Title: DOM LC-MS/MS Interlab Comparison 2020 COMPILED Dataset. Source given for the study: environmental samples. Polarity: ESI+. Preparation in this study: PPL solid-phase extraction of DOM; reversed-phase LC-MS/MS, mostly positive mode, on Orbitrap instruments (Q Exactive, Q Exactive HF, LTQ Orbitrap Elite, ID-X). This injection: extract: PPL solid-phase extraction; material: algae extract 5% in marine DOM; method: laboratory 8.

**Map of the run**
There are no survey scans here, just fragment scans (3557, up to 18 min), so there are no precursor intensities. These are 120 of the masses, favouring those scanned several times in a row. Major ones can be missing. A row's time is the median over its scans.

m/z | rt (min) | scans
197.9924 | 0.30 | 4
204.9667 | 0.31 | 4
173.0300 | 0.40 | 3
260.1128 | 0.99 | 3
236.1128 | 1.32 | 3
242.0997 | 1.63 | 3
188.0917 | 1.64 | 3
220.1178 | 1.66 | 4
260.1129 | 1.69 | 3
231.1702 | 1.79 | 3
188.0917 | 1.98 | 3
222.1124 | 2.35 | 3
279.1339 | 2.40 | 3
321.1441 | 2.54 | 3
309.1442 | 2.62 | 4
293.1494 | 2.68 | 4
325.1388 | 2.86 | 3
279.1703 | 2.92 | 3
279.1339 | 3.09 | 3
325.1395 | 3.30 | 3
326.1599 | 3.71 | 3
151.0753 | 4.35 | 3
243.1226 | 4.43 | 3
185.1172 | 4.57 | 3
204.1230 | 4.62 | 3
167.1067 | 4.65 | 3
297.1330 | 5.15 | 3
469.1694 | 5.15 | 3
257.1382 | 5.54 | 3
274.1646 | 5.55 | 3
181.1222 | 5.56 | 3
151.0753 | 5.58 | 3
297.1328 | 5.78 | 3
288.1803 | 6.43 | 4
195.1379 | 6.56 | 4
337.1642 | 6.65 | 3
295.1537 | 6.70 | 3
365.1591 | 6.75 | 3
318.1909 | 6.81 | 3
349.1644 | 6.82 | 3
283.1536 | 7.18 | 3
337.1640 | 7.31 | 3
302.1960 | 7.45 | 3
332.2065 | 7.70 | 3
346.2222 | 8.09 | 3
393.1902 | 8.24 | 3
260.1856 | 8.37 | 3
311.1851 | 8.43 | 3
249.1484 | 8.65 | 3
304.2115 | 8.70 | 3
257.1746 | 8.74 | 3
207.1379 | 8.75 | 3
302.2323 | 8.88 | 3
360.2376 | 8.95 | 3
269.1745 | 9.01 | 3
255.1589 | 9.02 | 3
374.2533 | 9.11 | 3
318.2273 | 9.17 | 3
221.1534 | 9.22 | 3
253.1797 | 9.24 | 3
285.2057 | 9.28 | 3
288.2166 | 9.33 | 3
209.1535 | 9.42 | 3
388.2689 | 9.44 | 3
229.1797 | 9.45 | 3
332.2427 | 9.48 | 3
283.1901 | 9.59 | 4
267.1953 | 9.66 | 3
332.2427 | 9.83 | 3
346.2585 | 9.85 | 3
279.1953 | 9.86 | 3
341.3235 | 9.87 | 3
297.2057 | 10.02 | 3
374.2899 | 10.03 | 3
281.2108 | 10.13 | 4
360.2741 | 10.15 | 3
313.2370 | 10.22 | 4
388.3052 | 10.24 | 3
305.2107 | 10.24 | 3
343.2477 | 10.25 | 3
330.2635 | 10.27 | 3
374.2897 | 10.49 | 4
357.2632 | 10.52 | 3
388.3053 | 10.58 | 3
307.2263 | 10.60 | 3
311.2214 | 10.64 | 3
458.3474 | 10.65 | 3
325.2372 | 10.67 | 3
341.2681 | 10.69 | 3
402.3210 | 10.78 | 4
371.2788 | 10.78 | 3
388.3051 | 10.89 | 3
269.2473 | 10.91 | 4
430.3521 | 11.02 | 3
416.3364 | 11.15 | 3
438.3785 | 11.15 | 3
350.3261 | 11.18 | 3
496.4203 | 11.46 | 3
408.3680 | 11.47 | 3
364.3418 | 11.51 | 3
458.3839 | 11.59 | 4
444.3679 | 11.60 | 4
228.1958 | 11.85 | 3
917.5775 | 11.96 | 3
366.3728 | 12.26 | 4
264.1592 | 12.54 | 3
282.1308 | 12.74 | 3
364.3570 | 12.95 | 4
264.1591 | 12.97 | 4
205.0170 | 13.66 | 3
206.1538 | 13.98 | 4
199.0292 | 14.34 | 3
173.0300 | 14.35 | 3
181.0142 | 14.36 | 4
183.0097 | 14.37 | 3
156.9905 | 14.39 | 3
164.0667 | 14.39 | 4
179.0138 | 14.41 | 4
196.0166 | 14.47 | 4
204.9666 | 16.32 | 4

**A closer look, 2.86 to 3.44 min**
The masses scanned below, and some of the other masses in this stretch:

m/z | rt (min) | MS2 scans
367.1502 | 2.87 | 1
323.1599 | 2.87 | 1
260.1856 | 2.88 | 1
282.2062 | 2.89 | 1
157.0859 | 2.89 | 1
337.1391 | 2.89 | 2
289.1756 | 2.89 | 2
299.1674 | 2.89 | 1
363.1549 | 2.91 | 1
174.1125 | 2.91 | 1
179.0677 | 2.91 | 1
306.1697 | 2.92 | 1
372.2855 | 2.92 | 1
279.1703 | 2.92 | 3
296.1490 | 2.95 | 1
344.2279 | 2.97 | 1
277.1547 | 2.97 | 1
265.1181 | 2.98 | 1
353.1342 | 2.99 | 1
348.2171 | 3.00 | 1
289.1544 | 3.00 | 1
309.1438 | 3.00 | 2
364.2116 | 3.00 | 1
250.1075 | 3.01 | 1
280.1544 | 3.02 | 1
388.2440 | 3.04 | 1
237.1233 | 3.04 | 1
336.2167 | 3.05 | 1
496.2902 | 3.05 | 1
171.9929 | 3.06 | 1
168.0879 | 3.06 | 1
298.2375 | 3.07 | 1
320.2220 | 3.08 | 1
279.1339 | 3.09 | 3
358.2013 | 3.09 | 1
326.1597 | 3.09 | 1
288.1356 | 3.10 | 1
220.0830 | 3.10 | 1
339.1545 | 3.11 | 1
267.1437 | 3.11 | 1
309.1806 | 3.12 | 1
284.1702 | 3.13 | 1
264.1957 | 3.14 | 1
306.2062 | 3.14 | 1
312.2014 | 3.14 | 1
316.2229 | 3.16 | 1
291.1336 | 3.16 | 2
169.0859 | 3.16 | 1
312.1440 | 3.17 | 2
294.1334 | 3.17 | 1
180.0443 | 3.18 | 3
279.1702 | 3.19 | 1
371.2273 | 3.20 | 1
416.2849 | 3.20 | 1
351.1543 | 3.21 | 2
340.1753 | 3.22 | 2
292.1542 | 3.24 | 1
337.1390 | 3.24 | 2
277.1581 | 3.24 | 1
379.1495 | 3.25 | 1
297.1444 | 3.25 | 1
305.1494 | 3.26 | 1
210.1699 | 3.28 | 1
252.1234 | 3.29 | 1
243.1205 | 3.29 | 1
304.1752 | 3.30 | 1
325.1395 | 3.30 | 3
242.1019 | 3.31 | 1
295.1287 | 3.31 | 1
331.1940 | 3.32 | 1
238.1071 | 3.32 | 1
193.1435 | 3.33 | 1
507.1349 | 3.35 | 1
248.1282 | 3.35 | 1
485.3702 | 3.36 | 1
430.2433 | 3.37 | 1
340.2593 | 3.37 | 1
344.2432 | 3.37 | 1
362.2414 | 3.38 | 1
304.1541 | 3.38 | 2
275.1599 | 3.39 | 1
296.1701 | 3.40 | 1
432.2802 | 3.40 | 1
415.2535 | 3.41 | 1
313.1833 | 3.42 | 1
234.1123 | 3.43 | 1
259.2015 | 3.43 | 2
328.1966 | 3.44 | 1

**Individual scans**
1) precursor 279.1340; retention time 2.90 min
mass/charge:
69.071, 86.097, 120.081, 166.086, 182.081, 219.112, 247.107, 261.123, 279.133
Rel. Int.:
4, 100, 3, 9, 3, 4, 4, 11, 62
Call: Ion formula C14H19N2O4+; adduct and structure open. Class: Carboxylic acids and derivatives.
Annotated peaks: 69.071 = C5H9+; 86.097 = C5H12N+; 166.086 = C9H12NO2+; 261.123 = C14H17N2O3+ loss of H2O; 279.133 = precursor

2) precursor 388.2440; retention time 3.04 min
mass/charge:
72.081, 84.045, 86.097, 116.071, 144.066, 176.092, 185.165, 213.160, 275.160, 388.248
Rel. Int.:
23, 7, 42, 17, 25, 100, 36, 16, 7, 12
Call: C18H34N3O6+; most likely C18H33N3O6 as [M+H]+. No structure assigned. Class: Polypeptides.
Annotated peaks: 72.081 = C4H10N+; 84.045 = C4H6NO+; 86.097 = C5H12N+; 116.071 = C5H10NO2+; 144.066 = C6H10NO3+; 176.092 = C7H14NO4+; 185.165 = C10H21N2O+; 213.160 = C11H21N2O2+; 275.160 = C12H23N2O5+; 388.248 = precursor

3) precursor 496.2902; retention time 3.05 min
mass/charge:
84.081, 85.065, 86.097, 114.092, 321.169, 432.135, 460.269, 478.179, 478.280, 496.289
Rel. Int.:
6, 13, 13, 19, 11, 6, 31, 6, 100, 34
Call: Ion formula probably C26H42NO8+.
Annotated peaks: 84.081 = C5H10N+; 85.065 = C5H9O+; 86.097 = C5H12N+; 114.092 = C6H12NO+; 321.169 = C18H25O5+; 460.269 = C26H38NO6+ loss of 2 H2O; 478.280 = C26H40NO7+ loss of H2O; 496.289 = precursor

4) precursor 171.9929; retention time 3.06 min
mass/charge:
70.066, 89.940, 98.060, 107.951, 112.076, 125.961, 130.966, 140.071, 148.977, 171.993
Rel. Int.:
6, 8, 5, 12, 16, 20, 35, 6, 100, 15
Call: Reads as inorganic or metal-containing ion.

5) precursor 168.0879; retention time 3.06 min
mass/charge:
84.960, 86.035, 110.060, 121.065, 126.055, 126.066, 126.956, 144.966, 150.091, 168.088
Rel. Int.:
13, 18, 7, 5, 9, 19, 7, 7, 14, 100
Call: Ion formula C6H10N5O+; adduct and structure open. Possibly formed in the source.

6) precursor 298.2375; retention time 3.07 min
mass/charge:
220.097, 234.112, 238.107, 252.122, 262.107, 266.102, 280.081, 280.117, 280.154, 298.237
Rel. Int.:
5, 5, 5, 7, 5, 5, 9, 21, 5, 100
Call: Ion formula probably C17H32NO3+.

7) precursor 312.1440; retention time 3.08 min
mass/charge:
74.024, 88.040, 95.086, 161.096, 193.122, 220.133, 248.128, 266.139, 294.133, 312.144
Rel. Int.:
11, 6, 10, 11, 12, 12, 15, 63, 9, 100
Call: [M+H]+, C15H21NO6, CC(=CC=CC(C)C(=O)O)C1CNC(C(=O)O)C1CC(=O)O, 3-Pyrrolidineacetic acid, 2-carboxy-4-[(1Z,3E,5R)-5-carboxy-1-methyl-1,3-hexadien-1-yl]-, (2S,3S,4S)- [level 2]. Belongs to Carboxylic acids and derivatives.
Annotated peaks: 74.024 = C2H4NO2+; 88.040 = C3H6NO2+; 95.086 = C7H11+; 161.096 = C11H13O+; 193.122 = C12H17O2+; 220.133 = C13H18NO2+ loss of C2H4O4; 248.128 = C14H18NO3+ loss of CH2O2 + H2O; 266.139 = C14H20NO4+ loss of CH2O2; 294.133 = C15H20NO5+ loss of H2O; 312.144 = precursor

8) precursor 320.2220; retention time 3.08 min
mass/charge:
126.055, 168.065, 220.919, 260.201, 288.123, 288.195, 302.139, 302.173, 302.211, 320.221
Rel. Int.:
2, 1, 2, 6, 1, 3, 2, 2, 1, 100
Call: Ion formula C19H30NO3+; adduct and structure open.

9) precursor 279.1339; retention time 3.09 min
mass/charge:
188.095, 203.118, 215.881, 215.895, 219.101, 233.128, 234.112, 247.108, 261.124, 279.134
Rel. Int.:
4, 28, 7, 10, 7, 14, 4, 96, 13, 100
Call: Ion formula C14H19N2O4+; adduct and structure open.
Annotated peaks: 203.118 = C12H15N2O+ loss of C2H4O3; 219.101 = C13H15O3+ loss of CH4N2O; 233.128 = C13H17N2O2+ loss of CH2O2; 234.112 = C13H16NO3+ loss of CH3NO; 247.108 = C13H15N2O3+ loss of CH4O; 261.124 = C14H17N2O3+ loss of H2O; 279.134 = precursor

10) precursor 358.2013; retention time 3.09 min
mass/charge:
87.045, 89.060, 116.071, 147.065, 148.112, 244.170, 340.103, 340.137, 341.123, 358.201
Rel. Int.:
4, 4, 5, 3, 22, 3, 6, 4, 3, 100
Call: Small ions: 148.112 C10H14N+, 147.065 C6H11O4+, 116.071 C5H10NO2+, 89.060 C4H9O2+, 87.045 C4H7O2+. Possible markers: 89.060 (polyethylene glycol unit). Ranked ion formulas (unconfirmed): C21H28NO4+ 0.48.

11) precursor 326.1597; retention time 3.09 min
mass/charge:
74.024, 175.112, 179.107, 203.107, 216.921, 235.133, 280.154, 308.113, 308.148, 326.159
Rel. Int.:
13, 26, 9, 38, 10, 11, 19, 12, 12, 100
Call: C16H24NO6+; most likely C16H23NO6 as [M+H]+. No structure assigned. Class: Carboxylic acids and derivatives.
Annotated peaks: 74.024 = C2H4NO2+; 175.112 = C12H15O+; 179.107 = C11H15O2+; 203.107 = C13H15O2+; 235.133 = C14H19O3+ loss of C2H5NO3; 280.154 = C15H22NO4+ loss of CH2O2; 326.159 = precursor

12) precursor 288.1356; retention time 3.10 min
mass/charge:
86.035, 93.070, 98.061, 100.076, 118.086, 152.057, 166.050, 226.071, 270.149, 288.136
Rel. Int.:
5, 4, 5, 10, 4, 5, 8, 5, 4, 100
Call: Small ions: 118.086 C5H12NO2+, 100.076 C5H10NO+, 98.061 C5H8NO+, 93.070 C7H9+.

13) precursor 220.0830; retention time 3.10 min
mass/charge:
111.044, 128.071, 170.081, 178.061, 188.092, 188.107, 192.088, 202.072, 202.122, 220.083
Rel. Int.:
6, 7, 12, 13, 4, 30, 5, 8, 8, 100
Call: Ion formula probably C9H10N5O2+. This spectrum alone may not be enough to confirm it.

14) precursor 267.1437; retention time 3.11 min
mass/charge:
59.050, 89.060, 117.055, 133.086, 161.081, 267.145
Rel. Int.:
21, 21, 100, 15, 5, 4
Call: Ion formula C11H23O7+; adduct and structure open. Class: Carboxylic acids and derivatives.
Annotated peaks: 59.050 = C3H7O+; 89.060 = C4H9O2+; 117.055 = C5H9O3+; 133.086 = C6H13O3+; 161.081 = C7H13O4+; 267.145 = precursor

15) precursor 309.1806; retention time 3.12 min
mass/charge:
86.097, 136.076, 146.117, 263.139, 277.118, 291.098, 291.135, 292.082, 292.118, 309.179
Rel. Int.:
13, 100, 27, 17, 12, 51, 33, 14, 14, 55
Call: C16H25N2O4+; most likely C16H24N2O4 as [M+H]+. No structure assigned. Class: Carboxylic acids and derivatives.
Annotated peaks: 86.097 = C5H12N+; 136.076 = C8H10NO+; 146.117 = C7H16NO2+; 263.139 = C14H19N2O3+ loss of C2H6O; 309.179 = precursor

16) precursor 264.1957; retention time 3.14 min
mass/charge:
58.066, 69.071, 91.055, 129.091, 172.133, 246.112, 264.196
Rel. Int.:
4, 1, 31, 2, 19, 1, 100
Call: C16H26NO2+; most likely C16H26NO2 as [M]+. No structure assigned.
Structure candidates, most likely first: 0.21 COC(=O)CCCCC[N+](C)(C)Cc1ccccc1 as [M]+ (in silico); 0.09 methyl 6-[benzyl(ethyl)amino]hexanoate, CCN(CCCCCC(=O)OC)Cc1ccccc1 as [M+H]+; 0.70 none of these
Annotated peaks: 58.066 = C3H8N+; 91.055 = C7H7+; 129.091 = C7H13O2+; 172.133 = C9H18NO2+ loss of C7H8; 264.196 = precursor

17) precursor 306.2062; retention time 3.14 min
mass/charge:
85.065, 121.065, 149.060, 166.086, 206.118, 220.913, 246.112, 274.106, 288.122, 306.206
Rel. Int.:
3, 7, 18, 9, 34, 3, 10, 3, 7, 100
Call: C18H28NO3+; most likely C18H27NO3 as [M+H]+. No structure assigned.
Structure candidates for C18H27NO3 [M+H]+, most likely first: 0.13 CC1(C)CC(O)CC(C)(C)N1CCOC(=O)c1ccccc1 (in silico); 0.87 none of these
Annotated peaks: 85.065 = C5H9O+; 121.065 = C8H9O+; 149.060 = C9H9O2+; 166.086 = C9H12NO2+; 206.118 = C12H16NO2+; 306.206 = precursor

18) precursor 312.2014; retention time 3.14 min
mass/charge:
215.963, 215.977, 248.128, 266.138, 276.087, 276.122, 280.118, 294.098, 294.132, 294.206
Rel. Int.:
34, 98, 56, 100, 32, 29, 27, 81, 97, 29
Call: Ion formula probably C13H30NO7+. This scan alone may not settle the call.

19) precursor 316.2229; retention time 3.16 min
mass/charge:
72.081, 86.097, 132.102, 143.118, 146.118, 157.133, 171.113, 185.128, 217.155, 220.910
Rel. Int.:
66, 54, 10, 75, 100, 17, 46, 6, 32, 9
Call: C15H30N3O4+; most likely C15H29N3O4 as [M+H]+. No structure assigned.
Annotated peaks: 72.081 = C4H10N+; 86.097 = C5H12N+; 132.102 = C6H14NO2+; 143.118 = C7H15N2O+; 146.118 = C7H16NO2+; 157.133 = C8H17N2O+; 171.113 = C8H15N2O2+; 185.128 = C9H17N2O2+; 217.155 = C10H21N2O3+ loss of C5H9NO

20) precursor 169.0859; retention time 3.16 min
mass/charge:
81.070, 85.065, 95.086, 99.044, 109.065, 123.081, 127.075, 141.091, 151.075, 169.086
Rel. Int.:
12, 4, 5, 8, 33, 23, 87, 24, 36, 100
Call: Ion formula C9H13O3+; adduct and structure open.
Annotated peaks: 81.070 = C6H9+ loss of C3H4O3; 85.065 = C5H9O+ loss of C4H4O2; 95.086 = C7H11+ loss of C2H2O3; 99.044 = C5H7O2+ loss of C4H6O; 109.065 = C7H9O+ loss of C2H4O2; 123.081 = C8H11O+ loss of CH2O2; 127.075 = C7H11O2+ loss of C2H2O; 141.091 = C8H13O2+ loss of CO; 151.075 = C9H11O2+ loss of H2O; 169.086 = precursor

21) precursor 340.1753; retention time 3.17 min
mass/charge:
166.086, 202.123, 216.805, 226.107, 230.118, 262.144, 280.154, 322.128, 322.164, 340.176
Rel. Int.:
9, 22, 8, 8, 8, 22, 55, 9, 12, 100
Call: C17H26NO6+; most likely C17H25NO6 as [M+H]+. No structure assigned. Class: Carboxylic acids and derivatives.
Annotated peaks: 166.086 = C9H12NO2+; 202.123 = C13H16NO+; 226.107 = C11H16NO4+; 230.118 = C14H16NO2+; 262.144 = C15H20NO3+ loss of C2H6O3; 280.154 = C15H22NO4+ loss of C2H4O2; 340.176 = precursor

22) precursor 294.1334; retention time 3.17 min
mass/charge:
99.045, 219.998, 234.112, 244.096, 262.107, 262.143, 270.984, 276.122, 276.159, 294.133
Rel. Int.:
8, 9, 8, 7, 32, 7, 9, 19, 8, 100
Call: Ion formula C15H20NO5+; adduct and structure open. This scan alone may not settle the call.

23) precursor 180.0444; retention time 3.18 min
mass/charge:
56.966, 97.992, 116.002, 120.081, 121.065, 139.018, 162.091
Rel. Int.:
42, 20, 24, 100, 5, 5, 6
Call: Reads as calcium adduct ion (CaC6H10N3O+).

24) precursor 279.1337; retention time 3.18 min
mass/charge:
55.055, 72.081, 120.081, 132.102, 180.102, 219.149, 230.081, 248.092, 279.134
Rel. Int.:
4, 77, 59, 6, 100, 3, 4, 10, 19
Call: Ion formula C14H19N2O4+; adduct and structure open. Class: Carboxylic acids and derivatives.
Annotated peaks: 55.055 = C4H7+; 72.081 = C4H10N+; 120.081 = C8H10N+; 132.102 = C6H14NO2+; 180.102 = C10H14NO2+ loss of C4H5NO2; 248.092 = C13H14NO4+ loss of CH5N; 279.134 = precursor

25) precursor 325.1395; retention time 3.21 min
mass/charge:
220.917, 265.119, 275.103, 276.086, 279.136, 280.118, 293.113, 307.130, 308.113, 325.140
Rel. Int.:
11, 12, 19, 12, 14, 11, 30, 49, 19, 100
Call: Ion formula C15H21N2O6+; adduct and structure open.
Annotated peaks: 265.119 = C13H17N2O4+ loss of C2H4O2; 275.103 = C14H15N2O4+; 276.086 = C14H14NO5+; 280.118 = C14H18NO5+ loss of CH3NO; 293.113 = C14H17N2O5+ loss of CH4O; 307.130 = C15H19N2O5+ loss of H2O; 308.113 = C15H18NO6+ loss of NH3; 325.140 = precursor

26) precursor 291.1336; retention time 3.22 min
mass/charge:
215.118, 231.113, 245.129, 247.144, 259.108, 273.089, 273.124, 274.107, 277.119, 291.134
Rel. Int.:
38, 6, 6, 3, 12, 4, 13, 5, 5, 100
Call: Ion formula C15H19N2O4+; adduct and structure open.
Annotated peaks: 215.118 = C13H15N2O+ loss of C2H4O3; 231.113 = C13H15N2O2+ loss of C2H4O2; 245.129 = C14H17N2O2+ loss of CH2O2; 247.144 = C14H19N2O2+ loss of CO2; 259.108 = C14H15N2O3+ loss of CH4O; 273.124 = C15H17N2O3+ loss of H2O; 274.107 = C15H16NO4+ loss of NH3; 277.119 = C14H17N2O4+ loss of CH2; 291.134 = precursor

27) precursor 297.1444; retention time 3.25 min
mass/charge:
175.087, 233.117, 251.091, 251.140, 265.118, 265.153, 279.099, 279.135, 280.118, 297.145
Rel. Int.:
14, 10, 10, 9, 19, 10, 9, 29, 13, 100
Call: Ion formula C14H21N2O5+; adduct and structure open.
Structure candidates for C14H20N2O5 [M+H]+, most likely first: 0.05 CC1(C)CC(=O)C(C=NC(CCC(N)=O)C(=O)O)=C(O)C1; 0.05 COc1cc(CCNC(CCC(N)=O)C(=O)O)ccc1O (in silico); 0.90 none of these
Annotated peaks: 175.087 = C10H11N2O+; 251.091 = C13H15O5+ loss of CH6N2; 251.140 = C13H19N2O3+ loss of CH2O2; 265.118 = C13H17N2O4+ loss of CH4O; 279.135 = C14H19N2O4+ loss of H2O; 280.118 = C14H18NO5+ loss of NH3; 297.145 = precursor

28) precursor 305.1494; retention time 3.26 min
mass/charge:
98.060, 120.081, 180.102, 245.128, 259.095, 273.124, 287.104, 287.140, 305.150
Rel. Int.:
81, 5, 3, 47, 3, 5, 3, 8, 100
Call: Ion formula C16H21N2O4+; adduct and structure open. Class: Carboxylic acids and derivatives.
Annotated peaks: 98.060 = C5H8NO+; 120.081 = C8H10N+; 245.128 = C14H17N2O2+ loss of C2H4O2; 273.124 = C15H17N2O3+ loss of CH4O; 287.140 = C16H19N2O3+ loss of H2O; 305.150 = precursor

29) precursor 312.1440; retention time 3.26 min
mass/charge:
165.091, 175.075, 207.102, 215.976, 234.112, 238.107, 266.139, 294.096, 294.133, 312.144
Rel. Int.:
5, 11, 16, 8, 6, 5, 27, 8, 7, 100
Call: C15H22NO6+; most likely C15H21NO6 as [M+H]+. No structure assigned.
Structure candidates for C15H21NO6 [M+H]+, most likely first: 0.18 Domoic acid, CC(=CC=CC(C)C(=O)O)C1CNC(C(=O)O)C1CC(=O)O; 0.82 none of these
Annotated peaks: 165.091 = C10H13O2+; 175.075 = C11H11O2+; 207.102 = C12H15O3+; 234.112 = C13H16NO3+ loss of C2H6O3; 238.107 = C12H16NO4+ loss of C3H6O2; 266.139 = C14H20NO4+ loss of CH2O2; 312.144 = precursor

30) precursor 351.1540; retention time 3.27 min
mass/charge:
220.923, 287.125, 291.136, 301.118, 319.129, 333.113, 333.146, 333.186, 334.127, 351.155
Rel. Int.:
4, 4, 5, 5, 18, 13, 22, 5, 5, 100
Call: Ion formula C17H23N2O6+; adduct and structure open.
Annotated peaks: 287.125 = C12H19N2O6+ loss of C5H4; 301.118 = C16H17N2O4+; 319.129 = C16H19N2O5+ loss of CH4O; 333.146 = C17H21N2O5+ loss of H2O; 351.155 = precursor

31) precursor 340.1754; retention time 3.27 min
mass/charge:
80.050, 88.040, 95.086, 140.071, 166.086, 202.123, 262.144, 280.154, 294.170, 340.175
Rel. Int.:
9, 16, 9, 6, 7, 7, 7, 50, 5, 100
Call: C17H26NO6+; most likely C17H25NO6 as [M+H]+. No structure assigned. Class: Carboxylic acids and derivatives.
Annotated peaks: 80.050 = C5H6N+; 88.040 = C3H6NO2+; 95.086 = C7H11+; 140.071 = C7H10NO2+; 166.086 = C9H12NO2+; 202.123 = C13H16NO+; 262.144 = C15H20NO3+ loss of C2H6O3; 280.154 = C15H22NO4+ loss of C2H4O2; 294.170 = C16H24NO4+ loss of CH2O2; 340.175 = precursor

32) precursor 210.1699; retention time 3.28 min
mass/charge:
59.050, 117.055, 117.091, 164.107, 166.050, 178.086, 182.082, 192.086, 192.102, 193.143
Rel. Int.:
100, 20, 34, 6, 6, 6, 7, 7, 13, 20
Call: C9H24NO4+; most likely C9H20O4 as [M+NH4]+. No structure assigned. Class: Organooxygen compounds.
Annotated peaks: 59.050 = C3H7O+; 117.091 = C6H13O2+; 193.143 = C9H21O4+ loss of NH3

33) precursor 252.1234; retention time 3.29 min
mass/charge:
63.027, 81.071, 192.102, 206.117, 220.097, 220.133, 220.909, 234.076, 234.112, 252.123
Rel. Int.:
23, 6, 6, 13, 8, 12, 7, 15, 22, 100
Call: Ion formula C13H18NO4+; adduct and structure open.
Annotated peaks: 81.071 = C6H9+; 192.102 = C11H14NO2+ loss of C2H4O2; 206.117 = C12H16NO2+ loss of CH2O2; 220.097 = C12H14NO3+ loss of CH4O; 234.112 = C13H16NO3+ loss of H2O; 252.123 = precursor

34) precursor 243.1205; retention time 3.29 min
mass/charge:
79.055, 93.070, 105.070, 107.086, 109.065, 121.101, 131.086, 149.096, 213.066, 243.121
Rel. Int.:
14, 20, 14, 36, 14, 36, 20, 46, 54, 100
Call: Small ions: 131.086 C10H11+, 107.086 C8H11+, 105.070 C8H9+, 93.070 C7H9+, 79.055 C6H7+.

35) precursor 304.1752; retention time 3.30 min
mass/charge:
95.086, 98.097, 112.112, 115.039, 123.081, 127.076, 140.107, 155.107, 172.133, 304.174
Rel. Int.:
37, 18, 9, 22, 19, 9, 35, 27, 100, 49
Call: Ion formula C14H26NO6+; adduct and structure open.
Annotated peaks: 95.086 = C7H11+; 98.097 = C6H12N+; 112.112 = C7H14N+; 115.039 = C5H7O3+; 123.081 = C8H11O+; 127.076 = C7H11O2+; 140.107 = C8H14NO+; 155.107 = C9H15O2+; 172.133 = C9H18NO2+; 304.174 = precursor

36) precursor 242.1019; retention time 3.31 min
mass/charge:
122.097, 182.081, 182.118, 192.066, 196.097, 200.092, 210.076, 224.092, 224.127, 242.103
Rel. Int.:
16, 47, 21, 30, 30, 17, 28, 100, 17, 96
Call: C11H16NO5+; most likely C11H15NO5 as [M+H]+. No structure assigned.
Annotated peaks: 122.097 = C8H12N+; 182.081 = C9H12NO3+ loss of C2H4O2; 192.066 = C10H10NO3+; 196.097 = C10H14NO3+ loss of CH2O2; 200.092 = C9H14NO4+ loss of C2H2O; 210.076 = C10H12NO4+ loss of CH4O; 224.092 = C11H14NO4+ loss of H2O; 242.103 = precursor

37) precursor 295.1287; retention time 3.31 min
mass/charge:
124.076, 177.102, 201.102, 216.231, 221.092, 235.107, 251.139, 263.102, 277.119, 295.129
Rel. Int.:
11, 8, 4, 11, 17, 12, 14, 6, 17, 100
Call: C14H19N2O5+; most likely C14H18N2O5 as [M+H]+. No structure assigned.
Annotated peaks: 124.076 = C7H10NO+; 177.102 = C10H13N2O+; 201.102 = C12H13N2O+ loss of C2H6O4; 221.092 = C11H13N2O3+ loss of C3H6O2; 235.107 = C12H15N2O3+ loss of C2H4O2; 251.139 = C13H19N2O3+ loss of CO2; 277.119 = C14H17N2O4+ loss of H2O; 295.129 = precursor

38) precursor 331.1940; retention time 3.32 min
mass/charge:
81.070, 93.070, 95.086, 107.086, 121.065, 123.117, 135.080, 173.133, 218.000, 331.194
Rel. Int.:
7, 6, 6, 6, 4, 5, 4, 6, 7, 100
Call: Small ions: 173.133 C13H17+, 123.117 C9H15+, 121.065 C8H9O+, 107.086 C8H11+, 95.086 C7H11+, 93.070 C7H9+, 81.070 C6H9+.

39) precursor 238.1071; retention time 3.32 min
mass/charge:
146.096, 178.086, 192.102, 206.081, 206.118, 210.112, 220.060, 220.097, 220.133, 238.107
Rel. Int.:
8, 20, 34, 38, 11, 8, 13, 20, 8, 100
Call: Ion formula C12H16NO4+; adduct and structure open.
Annotated peaks: 146.096 = C10H12N+ loss of C2H4O4; 178.086 = C10H12NO2+ loss of C2H4O2; 192.102 = C11H14NO2+ loss of CH2O2; 206.081 = C11H12NO3+ loss of CH4O; 210.112 = C11H16NO3+ loss of CO; 220.097 = C12H14NO3+ loss of H2O; 238.107 = precursor

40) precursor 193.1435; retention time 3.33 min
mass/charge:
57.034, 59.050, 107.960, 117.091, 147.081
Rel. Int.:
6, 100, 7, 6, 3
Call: Comes out with scan 32, and the two masses fit one molecule, C9H20O4, as [M+NH4]+ there and [M+H]+ here. So this ion is probably C9H21O4+.
Structure candidates for C9H20O4 [M+H]+, most likely first: 0.33 2-[2-(2-hydroxypropoxy)propoxy]propan-1-ol, CC(O)COC(C)COC(C)CO; 0.07 3-[3-(3-hydroxypropoxy)propoxy]propan-1-ol, OCCCOCCCOCCCO; 0.60 none of these
Annotated peaks: 57.034 = C3H5O+; 59.050 = C3H7O+; 117.091 = C6H13O2+ loss of C3H8O2

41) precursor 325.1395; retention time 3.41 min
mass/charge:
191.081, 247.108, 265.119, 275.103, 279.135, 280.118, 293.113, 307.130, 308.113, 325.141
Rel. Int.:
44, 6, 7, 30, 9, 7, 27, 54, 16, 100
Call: Ion formula C15H21N2O6+; adduct and structure open.
Annotated peaks: 191.081 = C10H11N2O2+; 247.108 = C13H15N2O3+ loss of C2H6O3; 265.119 = C13H17N2O4+ loss of C2H4O2; 275.103 = C14H15N2O4+; 279.135 = C14H19N2O4+ loss of CH2O2; 293.113 = C14H17N2O5+ loss of CH4O; 307.130 = C15H19N2O5+ loss of H2O; 308.113 = C15H18NO6+ loss of NH3; 325.141 = precursor

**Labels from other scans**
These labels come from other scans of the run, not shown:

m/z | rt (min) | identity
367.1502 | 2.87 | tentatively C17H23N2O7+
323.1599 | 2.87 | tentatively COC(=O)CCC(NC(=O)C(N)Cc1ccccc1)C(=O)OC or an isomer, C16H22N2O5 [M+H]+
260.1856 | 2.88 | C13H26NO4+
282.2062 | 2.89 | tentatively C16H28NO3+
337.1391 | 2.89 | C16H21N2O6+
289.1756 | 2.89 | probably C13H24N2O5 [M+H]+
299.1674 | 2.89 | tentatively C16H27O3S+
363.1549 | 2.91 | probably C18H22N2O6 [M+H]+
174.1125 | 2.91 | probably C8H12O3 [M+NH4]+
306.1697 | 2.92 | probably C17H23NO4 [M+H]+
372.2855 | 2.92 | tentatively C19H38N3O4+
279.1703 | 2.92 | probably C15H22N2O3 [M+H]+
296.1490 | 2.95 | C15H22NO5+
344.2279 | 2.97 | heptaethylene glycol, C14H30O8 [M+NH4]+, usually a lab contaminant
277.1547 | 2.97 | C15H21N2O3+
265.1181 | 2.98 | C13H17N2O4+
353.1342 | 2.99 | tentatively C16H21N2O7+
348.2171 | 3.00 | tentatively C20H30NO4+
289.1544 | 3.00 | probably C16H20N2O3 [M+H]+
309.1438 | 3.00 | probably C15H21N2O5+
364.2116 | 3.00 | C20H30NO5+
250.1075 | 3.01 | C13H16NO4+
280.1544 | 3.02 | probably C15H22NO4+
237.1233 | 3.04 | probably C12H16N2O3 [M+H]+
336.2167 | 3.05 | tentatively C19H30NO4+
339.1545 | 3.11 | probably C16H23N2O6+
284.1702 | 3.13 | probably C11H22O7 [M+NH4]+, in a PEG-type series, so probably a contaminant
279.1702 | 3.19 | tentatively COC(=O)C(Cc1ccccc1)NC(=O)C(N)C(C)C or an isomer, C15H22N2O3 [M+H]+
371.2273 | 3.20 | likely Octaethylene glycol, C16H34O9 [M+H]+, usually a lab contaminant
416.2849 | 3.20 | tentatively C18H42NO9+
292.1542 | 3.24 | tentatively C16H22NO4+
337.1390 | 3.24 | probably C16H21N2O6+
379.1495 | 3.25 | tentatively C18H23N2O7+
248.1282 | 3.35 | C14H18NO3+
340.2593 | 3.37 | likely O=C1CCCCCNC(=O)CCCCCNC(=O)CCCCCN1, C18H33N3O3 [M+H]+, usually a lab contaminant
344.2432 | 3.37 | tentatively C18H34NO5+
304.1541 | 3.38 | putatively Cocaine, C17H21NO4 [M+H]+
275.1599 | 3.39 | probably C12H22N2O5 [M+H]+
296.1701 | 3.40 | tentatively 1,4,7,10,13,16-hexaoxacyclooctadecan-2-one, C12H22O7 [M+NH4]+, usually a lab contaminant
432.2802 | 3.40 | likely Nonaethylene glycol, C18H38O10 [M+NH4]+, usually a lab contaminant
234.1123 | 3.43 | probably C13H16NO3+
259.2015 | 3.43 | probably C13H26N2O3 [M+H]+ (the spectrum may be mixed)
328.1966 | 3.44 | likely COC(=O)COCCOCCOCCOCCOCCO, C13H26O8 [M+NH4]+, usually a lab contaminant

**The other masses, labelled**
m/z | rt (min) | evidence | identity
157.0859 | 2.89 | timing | probably [M+H]+ of the molecule that gives 174.1125 (C8H12O3)
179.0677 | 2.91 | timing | probably [M+Na]+ of the molecule that gives 174.1125 (C8H12O3)
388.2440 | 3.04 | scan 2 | probably C18H33N3O6 [M+H]+
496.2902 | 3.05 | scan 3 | tentatively C26H42NO8+
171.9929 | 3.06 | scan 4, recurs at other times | probably an inorganic or metal-containing ion (perhaps background, or a peak's tail)
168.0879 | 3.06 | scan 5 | probably C6H10N5O+
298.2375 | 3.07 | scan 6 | tentatively C17H32NO3+
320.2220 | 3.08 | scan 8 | probably C19H30NO3+
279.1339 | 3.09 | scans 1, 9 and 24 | C14H19N2O4+
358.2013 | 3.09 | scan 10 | unknown
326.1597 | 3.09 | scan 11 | probably C16H23NO6 [M+H]+
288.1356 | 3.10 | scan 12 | unknown
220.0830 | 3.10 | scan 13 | tentatively C9H10N5O2+
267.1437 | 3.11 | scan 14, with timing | probably [M+H]+ of the molecule that gives 284.1702 (C11H22O7), in a PEG-type series, so probably a contaminant
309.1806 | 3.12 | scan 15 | probably C16H24N2O4 [M+H]+
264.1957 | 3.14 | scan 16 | probably C16H26NO2 [M]+
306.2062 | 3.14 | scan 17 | probably C18H27NO3 [M+H]+
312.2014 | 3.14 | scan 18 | tentatively C13H30NO7+
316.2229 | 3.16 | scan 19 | probably C15H29N3O4 [M+H]+
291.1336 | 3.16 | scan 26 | C15H19N2O4+
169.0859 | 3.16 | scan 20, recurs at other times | C9H13O3+ (perhaps background, or a peak's tail)
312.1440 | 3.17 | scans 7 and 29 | putatively 3-Pyrrolidineacetic acid, 2-carboxy-4-[(1Z,3E,5R)-5-carboxy-1-methyl-1,3-hexadien-1-yl]-, (2S,3S,4S)-, C15H21NO6 [M+H]+
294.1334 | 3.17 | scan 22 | probably C15H20NO5+
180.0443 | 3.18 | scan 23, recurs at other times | probably a calcium adduct ion (perhaps background, or a peak's tail)
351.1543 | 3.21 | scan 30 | C17H23N2O6+
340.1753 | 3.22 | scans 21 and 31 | probably C17H25NO6 [M+H]+
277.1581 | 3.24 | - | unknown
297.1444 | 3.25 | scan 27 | C14H21N2O5+
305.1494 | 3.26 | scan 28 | C16H21N2O4+
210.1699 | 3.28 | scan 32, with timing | probably [M+NH4]+ of the molecule that gives 193.1435 (C9H20O4)
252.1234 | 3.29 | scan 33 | C13H18NO4+
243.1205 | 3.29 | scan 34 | unknown
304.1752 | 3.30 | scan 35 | C14H26NO6+
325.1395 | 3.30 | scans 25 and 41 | C15H21N2O6+
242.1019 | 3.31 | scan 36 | probably C11H15NO5 [M+H]+
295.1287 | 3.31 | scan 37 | probably C14H18N2O5 [M+H]+
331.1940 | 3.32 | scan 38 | unknown
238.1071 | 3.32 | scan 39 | C12H16NO4+
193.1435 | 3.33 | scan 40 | probably C9H20O4 [M+H]+
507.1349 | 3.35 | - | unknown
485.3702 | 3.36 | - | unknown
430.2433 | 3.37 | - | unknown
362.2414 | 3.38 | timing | probably [M+Na]+ of the molecule that gives 340.2593 (likely O=C1CCCCCNC(=O)CCCCCNC(=O)CCCCCN1), usually a lab contaminant
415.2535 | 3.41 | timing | probably [M+H]+ of the molecule that gives 432.2802 (likely Nonaethylene glycol), usually a lab contaminant
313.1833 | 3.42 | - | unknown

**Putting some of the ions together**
- At 2.91 min, 3 masses probably come from one molecule, C8H12O3: 174.1125 [M+NH4]+, 157.0859 [M+H]+ and 179.0677 [M+Na]+.
- At 3.13 min, 2 masses probably come from one molecule, C11H22O7, in a PEG-type series, so probably a contaminant: 284.1702 [M+NH4]+ and 267.1437 [M+H]+.
- At 3.33 min, 2 masses probably come from one molecule, C9H20O4: 193.1435 [M+H]+ and 210.1699 [M+NH4]+.
- At 3.37 min, 2 masses probably come from one molecule, likely O=C1CCCCCNC(=O)CCCCCNC(=O)CCCCCN1 (C18H33N3O3), usually a lab contaminant: 340.2593 [M+H]+ and 362.2414 [M+Na]+.
- At 3.40 min, 2 masses probably come from one molecule, likely Nonaethylene glycol (C18H38O10), usually a lab contaminant: 432.2802 [M+NH4]+ and 415.2535 [M+H]+.